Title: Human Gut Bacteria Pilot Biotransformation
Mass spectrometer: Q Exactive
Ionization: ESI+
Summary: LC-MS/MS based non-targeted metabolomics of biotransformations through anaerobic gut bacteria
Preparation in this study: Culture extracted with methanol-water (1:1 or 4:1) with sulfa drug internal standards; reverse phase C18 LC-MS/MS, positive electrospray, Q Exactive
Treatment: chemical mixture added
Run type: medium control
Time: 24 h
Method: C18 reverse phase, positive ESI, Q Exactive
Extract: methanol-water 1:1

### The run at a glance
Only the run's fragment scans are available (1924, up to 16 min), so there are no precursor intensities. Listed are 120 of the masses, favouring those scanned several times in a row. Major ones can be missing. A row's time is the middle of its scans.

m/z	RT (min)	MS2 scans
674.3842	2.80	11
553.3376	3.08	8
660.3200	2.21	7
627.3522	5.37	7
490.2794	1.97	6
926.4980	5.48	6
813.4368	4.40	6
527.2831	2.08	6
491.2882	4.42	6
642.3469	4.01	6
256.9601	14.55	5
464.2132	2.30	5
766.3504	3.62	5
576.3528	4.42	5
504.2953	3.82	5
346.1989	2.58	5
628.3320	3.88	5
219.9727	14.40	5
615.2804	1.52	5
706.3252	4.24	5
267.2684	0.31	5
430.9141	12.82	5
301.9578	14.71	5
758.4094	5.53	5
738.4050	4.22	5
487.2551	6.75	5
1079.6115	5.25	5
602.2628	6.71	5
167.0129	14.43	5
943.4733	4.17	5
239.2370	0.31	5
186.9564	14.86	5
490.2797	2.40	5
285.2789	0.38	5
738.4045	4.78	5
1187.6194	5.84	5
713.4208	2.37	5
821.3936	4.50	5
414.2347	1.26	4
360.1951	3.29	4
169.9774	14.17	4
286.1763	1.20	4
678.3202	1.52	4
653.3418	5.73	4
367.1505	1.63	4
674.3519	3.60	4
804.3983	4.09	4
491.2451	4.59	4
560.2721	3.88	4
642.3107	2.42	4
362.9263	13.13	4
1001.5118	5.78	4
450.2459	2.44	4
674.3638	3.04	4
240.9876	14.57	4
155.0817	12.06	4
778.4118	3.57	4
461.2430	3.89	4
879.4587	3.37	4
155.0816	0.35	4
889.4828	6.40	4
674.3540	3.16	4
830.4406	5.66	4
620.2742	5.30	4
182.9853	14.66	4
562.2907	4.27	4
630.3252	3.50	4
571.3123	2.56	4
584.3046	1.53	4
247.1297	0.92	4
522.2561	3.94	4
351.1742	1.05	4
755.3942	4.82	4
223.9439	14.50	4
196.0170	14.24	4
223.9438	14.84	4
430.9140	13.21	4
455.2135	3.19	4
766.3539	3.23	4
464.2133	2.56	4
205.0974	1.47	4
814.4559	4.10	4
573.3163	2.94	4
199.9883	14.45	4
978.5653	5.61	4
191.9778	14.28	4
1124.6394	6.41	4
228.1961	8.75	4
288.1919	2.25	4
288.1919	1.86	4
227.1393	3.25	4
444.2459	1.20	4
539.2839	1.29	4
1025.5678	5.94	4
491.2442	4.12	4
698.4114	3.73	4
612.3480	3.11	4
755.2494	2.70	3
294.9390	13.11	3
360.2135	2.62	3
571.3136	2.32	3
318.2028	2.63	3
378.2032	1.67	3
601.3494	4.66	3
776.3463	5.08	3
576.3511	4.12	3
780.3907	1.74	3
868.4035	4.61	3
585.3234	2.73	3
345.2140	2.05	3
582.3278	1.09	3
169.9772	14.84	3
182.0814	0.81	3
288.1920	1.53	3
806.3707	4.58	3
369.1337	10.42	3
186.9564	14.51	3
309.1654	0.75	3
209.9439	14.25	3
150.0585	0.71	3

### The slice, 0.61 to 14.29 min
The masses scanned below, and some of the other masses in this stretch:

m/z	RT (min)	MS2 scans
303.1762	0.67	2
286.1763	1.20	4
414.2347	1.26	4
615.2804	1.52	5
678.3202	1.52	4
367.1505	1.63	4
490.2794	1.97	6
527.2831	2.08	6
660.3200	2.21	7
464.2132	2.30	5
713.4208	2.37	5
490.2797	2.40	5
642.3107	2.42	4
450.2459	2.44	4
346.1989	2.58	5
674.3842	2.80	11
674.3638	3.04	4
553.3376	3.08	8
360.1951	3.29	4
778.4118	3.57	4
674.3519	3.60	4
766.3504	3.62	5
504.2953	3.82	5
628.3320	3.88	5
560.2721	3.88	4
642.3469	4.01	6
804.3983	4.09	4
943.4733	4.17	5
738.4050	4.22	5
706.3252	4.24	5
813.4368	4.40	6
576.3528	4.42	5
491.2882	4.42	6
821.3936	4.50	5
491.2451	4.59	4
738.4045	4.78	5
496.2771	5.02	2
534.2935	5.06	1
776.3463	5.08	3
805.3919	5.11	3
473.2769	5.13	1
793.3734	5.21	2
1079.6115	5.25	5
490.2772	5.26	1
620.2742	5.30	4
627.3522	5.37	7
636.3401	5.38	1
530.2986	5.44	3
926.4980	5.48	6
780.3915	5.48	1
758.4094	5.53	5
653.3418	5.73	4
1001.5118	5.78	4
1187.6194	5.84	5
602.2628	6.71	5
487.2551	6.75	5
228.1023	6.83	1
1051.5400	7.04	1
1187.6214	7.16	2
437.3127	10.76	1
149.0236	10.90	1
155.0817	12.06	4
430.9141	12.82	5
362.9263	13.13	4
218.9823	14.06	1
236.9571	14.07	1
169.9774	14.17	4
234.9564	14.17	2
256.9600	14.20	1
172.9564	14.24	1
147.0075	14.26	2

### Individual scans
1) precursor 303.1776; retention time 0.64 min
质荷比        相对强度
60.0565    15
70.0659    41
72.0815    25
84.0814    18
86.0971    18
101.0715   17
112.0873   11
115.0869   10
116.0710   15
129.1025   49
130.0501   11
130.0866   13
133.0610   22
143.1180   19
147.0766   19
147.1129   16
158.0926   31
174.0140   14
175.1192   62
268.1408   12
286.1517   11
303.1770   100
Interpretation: The ion is best explained as C11H23N6O4+.
Assigned peaks: 70.0659 C4H8N+ | 72.0815 C4H10N+ | 84.0814 C5H10N+ | 86.0971 C5H12N+ | 101.0715 C4H9N2O+ | 112.0873 C5H10N3+ | 115.0869 C5H11N2O+ | 116.0710 C5H10NO2+ | 129.1025 C6H13N2O+ | 130.0501 C5H8NO3+ | 130.0866 C6H12NO2+ | 133.0610 C4H9N2O3+ | 143.1180 C7H15N2O+ | 147.0766 C5H11N2O3+ | 147.1129 C6H15N2O2+ | 158.0926 C6H12N3O2+ | 175.1192 C6H15N4O2+ | 268.1408 C11H18N5O3+ (loss of H2O + NH3) | 286.1517 C11H20N5O4+ (loss of NH3) | 303.1770 precursor

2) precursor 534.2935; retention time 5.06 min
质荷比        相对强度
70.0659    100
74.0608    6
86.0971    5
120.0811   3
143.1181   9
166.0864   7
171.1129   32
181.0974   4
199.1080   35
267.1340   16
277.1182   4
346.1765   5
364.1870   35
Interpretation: Likely formula C26H39N5O7 ([M+H]+, ion C26H40N5O7+). Confidence 0.99.
Assigned peaks: 70.0659 C4H8N+ | 74.0608 C3H8NO+ | 86.0971 C5H12N+ | 143.1181 C7H15N2O+ | 166.0864 C9H12NO2+ | 171.1129 C8H15N2O2+ | 181.0974 C9H13N2O2+ | 199.1080 C9H15N2O3+ | 267.1340 C13H19N2O4+ | 346.1765 C18H24N3O4+ | 364.1870 C18H26N3O5+

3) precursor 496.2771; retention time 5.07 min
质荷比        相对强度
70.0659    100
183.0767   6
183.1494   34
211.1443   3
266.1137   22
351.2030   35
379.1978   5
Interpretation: Likely formula C23H37N5O7 ([M+H]+, ion C23H38N5O7+). Confidence 0.94. Class: Polypeptides.
Candidates for C23H37N5O7 [M+H]+, with the chance of each: CCC(C)C(NC(=O)C1CCCN1C(=O)CNC(=O)C1CCC(=O)N1)C(=O)NC(C(=O)O)C(C)C (in silico) 0.08 | CC(C)CC(NC(=O)C1CCCN1C(=O)CNC(=O)C1CCC(=O)N1)C(=O)NC(C(=O)O)C(C)C (in silico) 0.06 | something else 0.86
Assigned peaks: 70.0659 C4H8N+ | 183.0767 C8H11N2O3+ | 183.1494 C10H19N2O+ | 266.1137 C12H16N3O4+ | 351.2030 C17H27N4O4+ | 379.1978 C18H27N4O5+

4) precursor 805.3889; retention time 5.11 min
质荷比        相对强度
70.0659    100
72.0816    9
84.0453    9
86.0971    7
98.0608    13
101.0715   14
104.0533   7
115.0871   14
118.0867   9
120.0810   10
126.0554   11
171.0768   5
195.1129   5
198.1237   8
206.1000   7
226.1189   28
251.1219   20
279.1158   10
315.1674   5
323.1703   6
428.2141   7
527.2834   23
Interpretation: Likely formula C37H56N8O10S ([M+H]+, ion C37H57N8O10S+). Confidence 0.95.
Candidates for C37H56N8O10S [M+H]+, with the chance of each: CSCCC(N)C(=O)NC(Cc1ccccc1)C(=O)N1CCCC1C(=O)N1CCCC1C(=O)NC(CCC(N)=O)C(=O)NC(CO)C(=O)NC(C(=O)O)C(C)C (in silico) 0.19 | something else 0.81
Assigned peaks: 70.0659 C4H8N+ | 72.0816 C4H10N+ | 84.0453 C4H6NO+ | 86.0971 C5H12N+ | 98.0608 C5H8NO+ | 101.0715 C4H9N2O+ | 104.0533 C4H10NS+ | 115.0871 C5H11N2O+ | 118.0867 C5H12NO2+ | 120.0810 C8H10N+ | 126.0554 C6H8NO2+ | 171.0768 C7H11N2O3+ | 198.1237 C9H16N3O2+ | 226.1189 C10H16N3O3+ | 323.1703 C14H27O8+

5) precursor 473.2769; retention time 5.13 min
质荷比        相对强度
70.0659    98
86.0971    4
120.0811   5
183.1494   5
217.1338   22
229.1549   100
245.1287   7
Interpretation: Composition C25H37N4O5+; not identified further. Confidence 0.94.
Assigned peaks: 70.0659 C4H8N+ | 86.0971 C5H12N+ | 120.0811 C8H10N+ | 183.1494 C10H19N2O+ | 217.1338 C13H17N2O+ | 229.1549 C11H21N2O3+ | 245.1287 C14H17N2O2+

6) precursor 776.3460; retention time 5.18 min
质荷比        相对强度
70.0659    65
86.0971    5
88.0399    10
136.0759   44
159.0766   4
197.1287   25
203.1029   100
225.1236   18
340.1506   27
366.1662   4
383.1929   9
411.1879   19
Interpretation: Composition C35H50N7O13+; not identified further. Confidence 0.96. Class: Polypeptides.
Assigned peaks: 70.0659 C4H8N+ | 86.0971 C5H12N+ | 88.0399 C3H6NO2+ | 136.0759 C8H10NO+ | 159.0766 C6H11N2O3+ | 197.1287 C10H17N2O2+ | 203.1029 C8H15N2O4+ | 225.1236 C11H17N2O3+ | 340.1506 C15H22N3O6+

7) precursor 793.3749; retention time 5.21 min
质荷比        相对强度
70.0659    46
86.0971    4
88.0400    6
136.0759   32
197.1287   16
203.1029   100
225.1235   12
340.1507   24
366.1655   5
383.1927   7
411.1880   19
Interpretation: Likely formula C35H49N7O13 ([M+NH4]+, ion C35H53N8O13+). Confidence 0.98.
Candidates for C35H49N7O13 [M+NH4]+, with the chance of each: CC(C)CC(NC(=O)C1CCC(=O)N1)C(=O)NC(CC(=O)O)C(=O)NC(C)C(=O)NC(Cc1ccc(O)cc1)C(=O)N1CCCC1C(=O)NC(CO)C(=O)O (in silico) 0.11 | something else 0.89
Assigned peaks: 70.0659 C4H8N+ | 86.0971 C5H12N+ | 88.0400 C3H6NO2+ | 136.0759 C8H10NO+ | 197.1287 C10H17N2O2+ | 203.1029 C8H15N2O4+ | 225.1235 C11H17N2O3+ | 340.1507 C15H22N3O6+

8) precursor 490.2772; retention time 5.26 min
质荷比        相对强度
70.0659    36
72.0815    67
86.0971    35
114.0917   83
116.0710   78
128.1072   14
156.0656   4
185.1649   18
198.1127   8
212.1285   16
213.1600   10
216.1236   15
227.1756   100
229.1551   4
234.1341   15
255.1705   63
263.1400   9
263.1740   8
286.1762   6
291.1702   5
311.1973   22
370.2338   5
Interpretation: Likely formula C22H39N3O9 ([M+H]+, ion C22H40N3O9+). Confidence 0.93.
Assigned peaks: 70.0659 C4H8N+ | 72.0815 C4H10N+ | 86.0971 C5H12N+ | 114.0917 C6H12NO+ | 116.0710 C5H10NO2+ | 128.1072 C7H14NO+ | 185.1649 C10H21N2O+ | 198.1127 C10H16NO3+ | 212.1285 C11H18NO3+ | 213.1600 C11H21N2O2+ | 216.1236 C10H18NO4+ | 227.1756 C12H23N2O2+ | 234.1341 C10H20NO5+ | 255.1705 C13H23N2O3+ | 263.1400 C14H19N2O3+ | 286.1762 C13H24N3O4+ | 311.1973 C16H27N2O4+ | 370.2338 C18H32N3O5+

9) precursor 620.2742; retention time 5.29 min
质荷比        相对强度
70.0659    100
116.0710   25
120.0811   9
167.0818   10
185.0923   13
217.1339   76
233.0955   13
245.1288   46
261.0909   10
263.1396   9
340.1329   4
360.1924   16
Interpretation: Likely formula C29H41N5O8S ([M+H]+, ion C29H42N5O8S+). Confidence 0.99.
Candidates for C29H41N5O8S [M+H]+, with the chance of each: CSCCC(NC(=O)C(N)CCC(=O)O)C(=O)N1CCCC1C(=O)NC(Cc1ccccc1)C(=O)N1CCCC1C(=O)O (in silico) 0.23 | something else 0.77
Assigned peaks: 70.0659 C4H8N+ | 116.0710 C5H10NO2+ | 120.0811 C8H10N+ | 167.0818 C8H11N2O2+ | 185.0923 C8H13N2O3+ | 217.1339 C13H17N2O+ | 233.0955 C9H17N2O3S+ | 245.1288 C14H17N2O2+ | 263.1396 C14H19N2O3+

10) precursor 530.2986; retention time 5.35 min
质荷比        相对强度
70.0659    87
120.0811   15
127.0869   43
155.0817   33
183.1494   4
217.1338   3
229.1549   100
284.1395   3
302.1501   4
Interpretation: Likely formula C27H39N5O6 ([M+H]+, ion C27H40N5O6+). Confidence 0.99. Class: Polypeptides.
Candidates for C27H39N5O6 [M+H]+, with the chance of each: CCC(C)C(NC(=O)C1CCCN1C(=O)C(Cc1ccccc1)NC(=O)C1CCCN1C(=O)CN)C(=O)O 0.49 | CC(C)CC(NC(=O)C1CCCN1C(=O)C(Cc1ccccc1)NC(=O)C1CCCN1C(=O)CN)C(=O)O 0.21 | something else 0.30
Assigned peaks: 70.0659 C4H8N+ | 120.0811 C8H10N+ | 127.0869 C6H11N2O+ | 155.0817 C7H11N2O2+ | 183.1494 C10H19N2O+ | 229.1549 C11H21N2O3+ | 302.1501 C16H20N3O3+

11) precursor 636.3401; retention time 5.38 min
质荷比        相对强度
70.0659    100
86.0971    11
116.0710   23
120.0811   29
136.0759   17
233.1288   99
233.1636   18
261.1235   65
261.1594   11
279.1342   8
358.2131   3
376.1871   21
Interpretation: Likely formula C34H45N5O7 ([M+H]+, ion C34H46N5O7+). Confidence 1.00.
Candidates for C34H45N5O7 [M+H]+, with the chance of each: CCC(C)C(NC(=O)C(N)Cc1ccccc1)C(=O)N1CCCC1C(=O)NC(Cc1ccc(O)cc1)C(=O)N1CCCC1C(=O)O (in silico) 0.07 | CC(C)CC(NC(=O)C(N)Cc1ccccc1)C(=O)N1CCCC1C(=O)NC(Cc1ccc(O)cc1)C(=O)N1CCCC1C(=O)O (in silico) 0.03 | something else 0.90
Assigned peaks: 70.0659 C4H8N+ | 86.0971 C5H12N+ | 116.0710 C5H10NO2+ | 120.0811 C8H10N+ | 136.0759 C8H10NO+ | 233.1288 C13H17N2O2+ | 261.1235 C14H17N2O3+ | 261.1594 C15H21N2O2+ | 279.1342 C14H19N2O4+ | 376.1871 C19H26N3O5+

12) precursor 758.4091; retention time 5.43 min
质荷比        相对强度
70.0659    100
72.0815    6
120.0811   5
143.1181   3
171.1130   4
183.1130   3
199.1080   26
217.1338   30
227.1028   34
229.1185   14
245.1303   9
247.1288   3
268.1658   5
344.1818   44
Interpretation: Composition C37H56N7O10+; not identified further. Confidence 0.99. Class: Carboxylic acids and derivatives.
Assigned peaks: 70.0659 C4H8N+ | 72.0815 C4H10N+ | 120.0811 C8H10N+ | 199.1080 C9H15N2O3+ | 217.1338 C13H17N2O+ | 227.1028 C10H15N2O4+ | 229.1185 C10H17N2O4+ | 268.1658 C13H22N3O3+ | 344.1818 C15H26N3O6+

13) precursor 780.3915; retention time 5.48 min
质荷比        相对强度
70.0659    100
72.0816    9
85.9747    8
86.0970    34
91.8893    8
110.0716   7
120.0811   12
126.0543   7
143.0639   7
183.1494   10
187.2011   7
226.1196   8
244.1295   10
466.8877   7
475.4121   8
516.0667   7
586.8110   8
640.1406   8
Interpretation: Likely formula C37H55N7O10 ([M+Na]+, ion C37H55N7NaO10+). This ion alone may not settle the call. Confidence 0.91.
Assigned peaks: 70.0659 C4H8N+ | 72.0816 C4H10N+ | 86.0970 C5H12N+ | 110.0716 C5H8N3+ | 120.0811 C8H10N+ | 126.0543 C6H8NO2+ | 183.1494 C10H19N2O+ | 226.1196 C10H16N3O3+

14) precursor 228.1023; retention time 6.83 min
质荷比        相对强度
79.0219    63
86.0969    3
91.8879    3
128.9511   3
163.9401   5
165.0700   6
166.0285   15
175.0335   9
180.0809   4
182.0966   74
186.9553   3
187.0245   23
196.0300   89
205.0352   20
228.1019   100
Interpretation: Best ion formula, uncertain: C14H14NO2+. The call may need more than this one scan. Some main peaks are unassigned, so the spectrum may be mixed.

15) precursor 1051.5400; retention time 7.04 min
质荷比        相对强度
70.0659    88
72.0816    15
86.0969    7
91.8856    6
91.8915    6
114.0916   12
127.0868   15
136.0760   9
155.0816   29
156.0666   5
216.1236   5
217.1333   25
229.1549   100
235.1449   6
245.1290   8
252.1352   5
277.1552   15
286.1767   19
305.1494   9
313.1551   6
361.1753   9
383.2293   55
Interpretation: By mass alone: 155.0816 C7H11N2O2+, 136.0760 C8H10NO+, 127.0868 C6H11N2O+, 114.0916 C6H12NO+, 86.0969 C5H12N+.

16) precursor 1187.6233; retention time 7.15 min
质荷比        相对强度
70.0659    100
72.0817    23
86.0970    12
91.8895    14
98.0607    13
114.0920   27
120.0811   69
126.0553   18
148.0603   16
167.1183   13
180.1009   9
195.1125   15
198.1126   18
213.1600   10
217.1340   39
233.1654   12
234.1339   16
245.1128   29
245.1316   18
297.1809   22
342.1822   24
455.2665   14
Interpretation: By mass alone: 167.1183 C9H15N2O+, 126.0553 C6H8NO2+, 120.0811 C8H10N+, 114.0920 C6H12NO+, 98.0607 C5H8NO+, 86.0970 C5H12N+. Possible markers: 120.0811 (phenylalanine immonium).

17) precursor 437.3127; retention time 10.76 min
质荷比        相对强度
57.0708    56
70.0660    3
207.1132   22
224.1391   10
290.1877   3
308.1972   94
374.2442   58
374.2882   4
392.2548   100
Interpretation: Losses from the precursor: C2H7N to 392.2548. Candidate ion formulas, none certain: C23H41N4O4+, score 0.67. The first would be C23H40N4O4 as [M+H]+. Assuming C23H41N4O4+: peaks explained: 392.2548 C21H34N3O4+, 374.2442 C21H32N3O3+, 308.1972 C16H26N3O3+, 224.1391 C11H18N3O2+, 207.1132 C11H15N2O2+, 57.0708 C4H9+.

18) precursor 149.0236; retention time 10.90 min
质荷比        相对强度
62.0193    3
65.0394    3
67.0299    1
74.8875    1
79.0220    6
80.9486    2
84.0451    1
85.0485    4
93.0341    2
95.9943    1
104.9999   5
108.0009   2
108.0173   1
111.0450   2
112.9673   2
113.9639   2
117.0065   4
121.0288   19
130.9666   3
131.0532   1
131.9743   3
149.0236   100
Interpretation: Composition C8H5O3+; not identified further.

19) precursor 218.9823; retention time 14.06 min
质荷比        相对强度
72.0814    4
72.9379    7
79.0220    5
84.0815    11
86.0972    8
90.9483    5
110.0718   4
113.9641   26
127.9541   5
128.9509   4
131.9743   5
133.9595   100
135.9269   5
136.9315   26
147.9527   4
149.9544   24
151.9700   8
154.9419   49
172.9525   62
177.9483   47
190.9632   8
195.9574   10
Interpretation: Likely inorganic or metal-containing ion. Confidence 0.80.

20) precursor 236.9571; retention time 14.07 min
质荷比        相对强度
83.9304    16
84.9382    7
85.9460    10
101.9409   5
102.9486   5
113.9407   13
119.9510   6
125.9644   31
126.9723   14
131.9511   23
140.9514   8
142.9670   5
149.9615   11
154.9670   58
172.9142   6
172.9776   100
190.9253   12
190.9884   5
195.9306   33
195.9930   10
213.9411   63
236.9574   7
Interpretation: Likely inorganic or metal-containing ion. Confidence 0.80.

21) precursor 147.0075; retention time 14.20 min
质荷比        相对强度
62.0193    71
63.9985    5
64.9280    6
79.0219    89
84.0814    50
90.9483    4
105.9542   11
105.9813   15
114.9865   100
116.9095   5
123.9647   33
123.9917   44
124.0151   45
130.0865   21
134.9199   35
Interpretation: No annotation.

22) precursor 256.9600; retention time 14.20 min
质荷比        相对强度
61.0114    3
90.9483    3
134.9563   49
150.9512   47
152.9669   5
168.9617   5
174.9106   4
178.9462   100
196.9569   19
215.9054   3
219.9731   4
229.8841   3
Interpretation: Likely inorganic or metal-containing ion. Confidence 0.80.

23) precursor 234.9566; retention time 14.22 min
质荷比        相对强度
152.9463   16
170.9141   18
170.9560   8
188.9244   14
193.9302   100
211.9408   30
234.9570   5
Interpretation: Likely inorganic or metal-containing ion. Confidence 0.80.

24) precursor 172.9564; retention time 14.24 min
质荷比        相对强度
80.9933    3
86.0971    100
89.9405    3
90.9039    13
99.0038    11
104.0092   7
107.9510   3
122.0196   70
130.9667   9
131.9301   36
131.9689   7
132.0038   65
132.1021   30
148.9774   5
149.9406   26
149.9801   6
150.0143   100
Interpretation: Not annotated.

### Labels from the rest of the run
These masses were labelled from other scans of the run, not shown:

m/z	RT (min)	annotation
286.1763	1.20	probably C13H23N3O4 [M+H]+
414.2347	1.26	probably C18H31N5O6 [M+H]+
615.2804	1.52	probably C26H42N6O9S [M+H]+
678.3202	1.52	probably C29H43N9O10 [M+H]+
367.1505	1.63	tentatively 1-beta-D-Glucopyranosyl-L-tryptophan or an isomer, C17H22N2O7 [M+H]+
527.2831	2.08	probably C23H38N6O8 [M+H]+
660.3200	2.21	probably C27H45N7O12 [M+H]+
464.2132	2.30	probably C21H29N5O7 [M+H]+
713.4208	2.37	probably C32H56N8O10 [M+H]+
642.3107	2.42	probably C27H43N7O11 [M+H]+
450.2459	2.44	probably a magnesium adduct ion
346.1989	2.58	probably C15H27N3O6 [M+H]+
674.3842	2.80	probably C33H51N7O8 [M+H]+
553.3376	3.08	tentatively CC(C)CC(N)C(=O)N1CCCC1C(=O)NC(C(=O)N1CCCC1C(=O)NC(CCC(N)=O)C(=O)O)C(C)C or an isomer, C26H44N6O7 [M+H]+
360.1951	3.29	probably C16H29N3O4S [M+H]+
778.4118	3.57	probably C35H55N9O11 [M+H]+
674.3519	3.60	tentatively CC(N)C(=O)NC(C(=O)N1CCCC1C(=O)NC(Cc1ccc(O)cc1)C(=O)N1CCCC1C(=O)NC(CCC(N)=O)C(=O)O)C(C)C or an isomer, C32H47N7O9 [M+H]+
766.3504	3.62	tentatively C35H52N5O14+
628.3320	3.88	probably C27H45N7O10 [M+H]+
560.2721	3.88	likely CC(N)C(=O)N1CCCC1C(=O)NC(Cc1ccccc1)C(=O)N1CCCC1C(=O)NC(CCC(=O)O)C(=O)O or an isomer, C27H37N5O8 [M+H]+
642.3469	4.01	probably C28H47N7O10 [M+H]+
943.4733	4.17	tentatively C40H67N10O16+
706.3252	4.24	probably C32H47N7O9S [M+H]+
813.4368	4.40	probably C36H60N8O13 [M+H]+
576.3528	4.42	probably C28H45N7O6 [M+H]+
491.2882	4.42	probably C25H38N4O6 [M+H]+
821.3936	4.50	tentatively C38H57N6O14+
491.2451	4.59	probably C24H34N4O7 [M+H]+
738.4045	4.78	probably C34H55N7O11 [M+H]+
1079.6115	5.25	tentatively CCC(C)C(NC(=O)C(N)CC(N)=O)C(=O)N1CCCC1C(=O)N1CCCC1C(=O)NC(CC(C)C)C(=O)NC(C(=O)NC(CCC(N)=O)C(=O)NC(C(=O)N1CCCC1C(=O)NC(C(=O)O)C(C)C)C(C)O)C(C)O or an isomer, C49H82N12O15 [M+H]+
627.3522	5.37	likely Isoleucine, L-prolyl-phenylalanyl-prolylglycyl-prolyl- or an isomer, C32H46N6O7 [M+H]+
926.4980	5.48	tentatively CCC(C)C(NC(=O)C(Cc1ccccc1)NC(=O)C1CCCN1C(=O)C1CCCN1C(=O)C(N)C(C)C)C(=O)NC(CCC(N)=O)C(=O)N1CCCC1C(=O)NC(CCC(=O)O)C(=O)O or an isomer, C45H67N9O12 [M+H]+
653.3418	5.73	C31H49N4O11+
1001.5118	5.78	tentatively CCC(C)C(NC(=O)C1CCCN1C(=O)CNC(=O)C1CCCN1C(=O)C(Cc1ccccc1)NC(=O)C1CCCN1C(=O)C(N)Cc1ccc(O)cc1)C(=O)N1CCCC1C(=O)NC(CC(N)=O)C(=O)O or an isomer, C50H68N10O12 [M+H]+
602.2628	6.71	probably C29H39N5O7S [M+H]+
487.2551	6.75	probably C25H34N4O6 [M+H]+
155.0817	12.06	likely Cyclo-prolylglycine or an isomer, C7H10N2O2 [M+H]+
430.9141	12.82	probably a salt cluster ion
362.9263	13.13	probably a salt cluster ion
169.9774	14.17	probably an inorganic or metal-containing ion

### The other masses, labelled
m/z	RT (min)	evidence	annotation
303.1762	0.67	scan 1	C11H23N6O4+
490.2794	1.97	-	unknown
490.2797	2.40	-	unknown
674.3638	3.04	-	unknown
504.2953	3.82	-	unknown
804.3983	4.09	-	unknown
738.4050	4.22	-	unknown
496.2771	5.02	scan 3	probably C23H37N5O7 [M+H]+
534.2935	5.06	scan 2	probably C26H39N5O7 [M+H]+
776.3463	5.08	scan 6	C35H50N7O13+
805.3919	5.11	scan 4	probably C37H56N8O10S [M+H]+
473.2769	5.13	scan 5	C25H37N4O5+
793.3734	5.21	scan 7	probably C35H49N7O13 [M+NH4]+
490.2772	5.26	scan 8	probably C22H39N3O9 [M+H]+
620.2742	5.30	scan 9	probably C29H41N5O8S [M+H]+
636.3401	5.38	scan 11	probably C34H45N5O7 [M+H]+
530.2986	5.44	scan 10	probably C27H39N5O6 [M+H]+
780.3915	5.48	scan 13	probably C37H55N7O10 [M+Na]+
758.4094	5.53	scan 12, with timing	probably [M+H]+ of the molecule that gives 780.3915 (C37H55N7O10)
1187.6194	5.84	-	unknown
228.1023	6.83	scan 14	tentatively C14H14NO2+ (the spectrum may be mixed)
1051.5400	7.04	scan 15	unknown
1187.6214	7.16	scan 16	unknown
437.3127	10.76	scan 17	unknown
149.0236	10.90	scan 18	probably C8H5O3+
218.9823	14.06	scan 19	probably an inorganic or metal-containing ion
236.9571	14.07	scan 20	probably an inorganic or metal-containing ion
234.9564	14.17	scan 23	probably an inorganic or metal-containing ion
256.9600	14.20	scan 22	probably an inorganic or metal-containing ion
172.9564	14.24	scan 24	unknown
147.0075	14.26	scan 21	unknown

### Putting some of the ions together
- At 5.48 min, 2 masses probably come from one molecule, C37H55N7O10: 780.3915 [M+Na]+ and 758.4094 [M+H]+.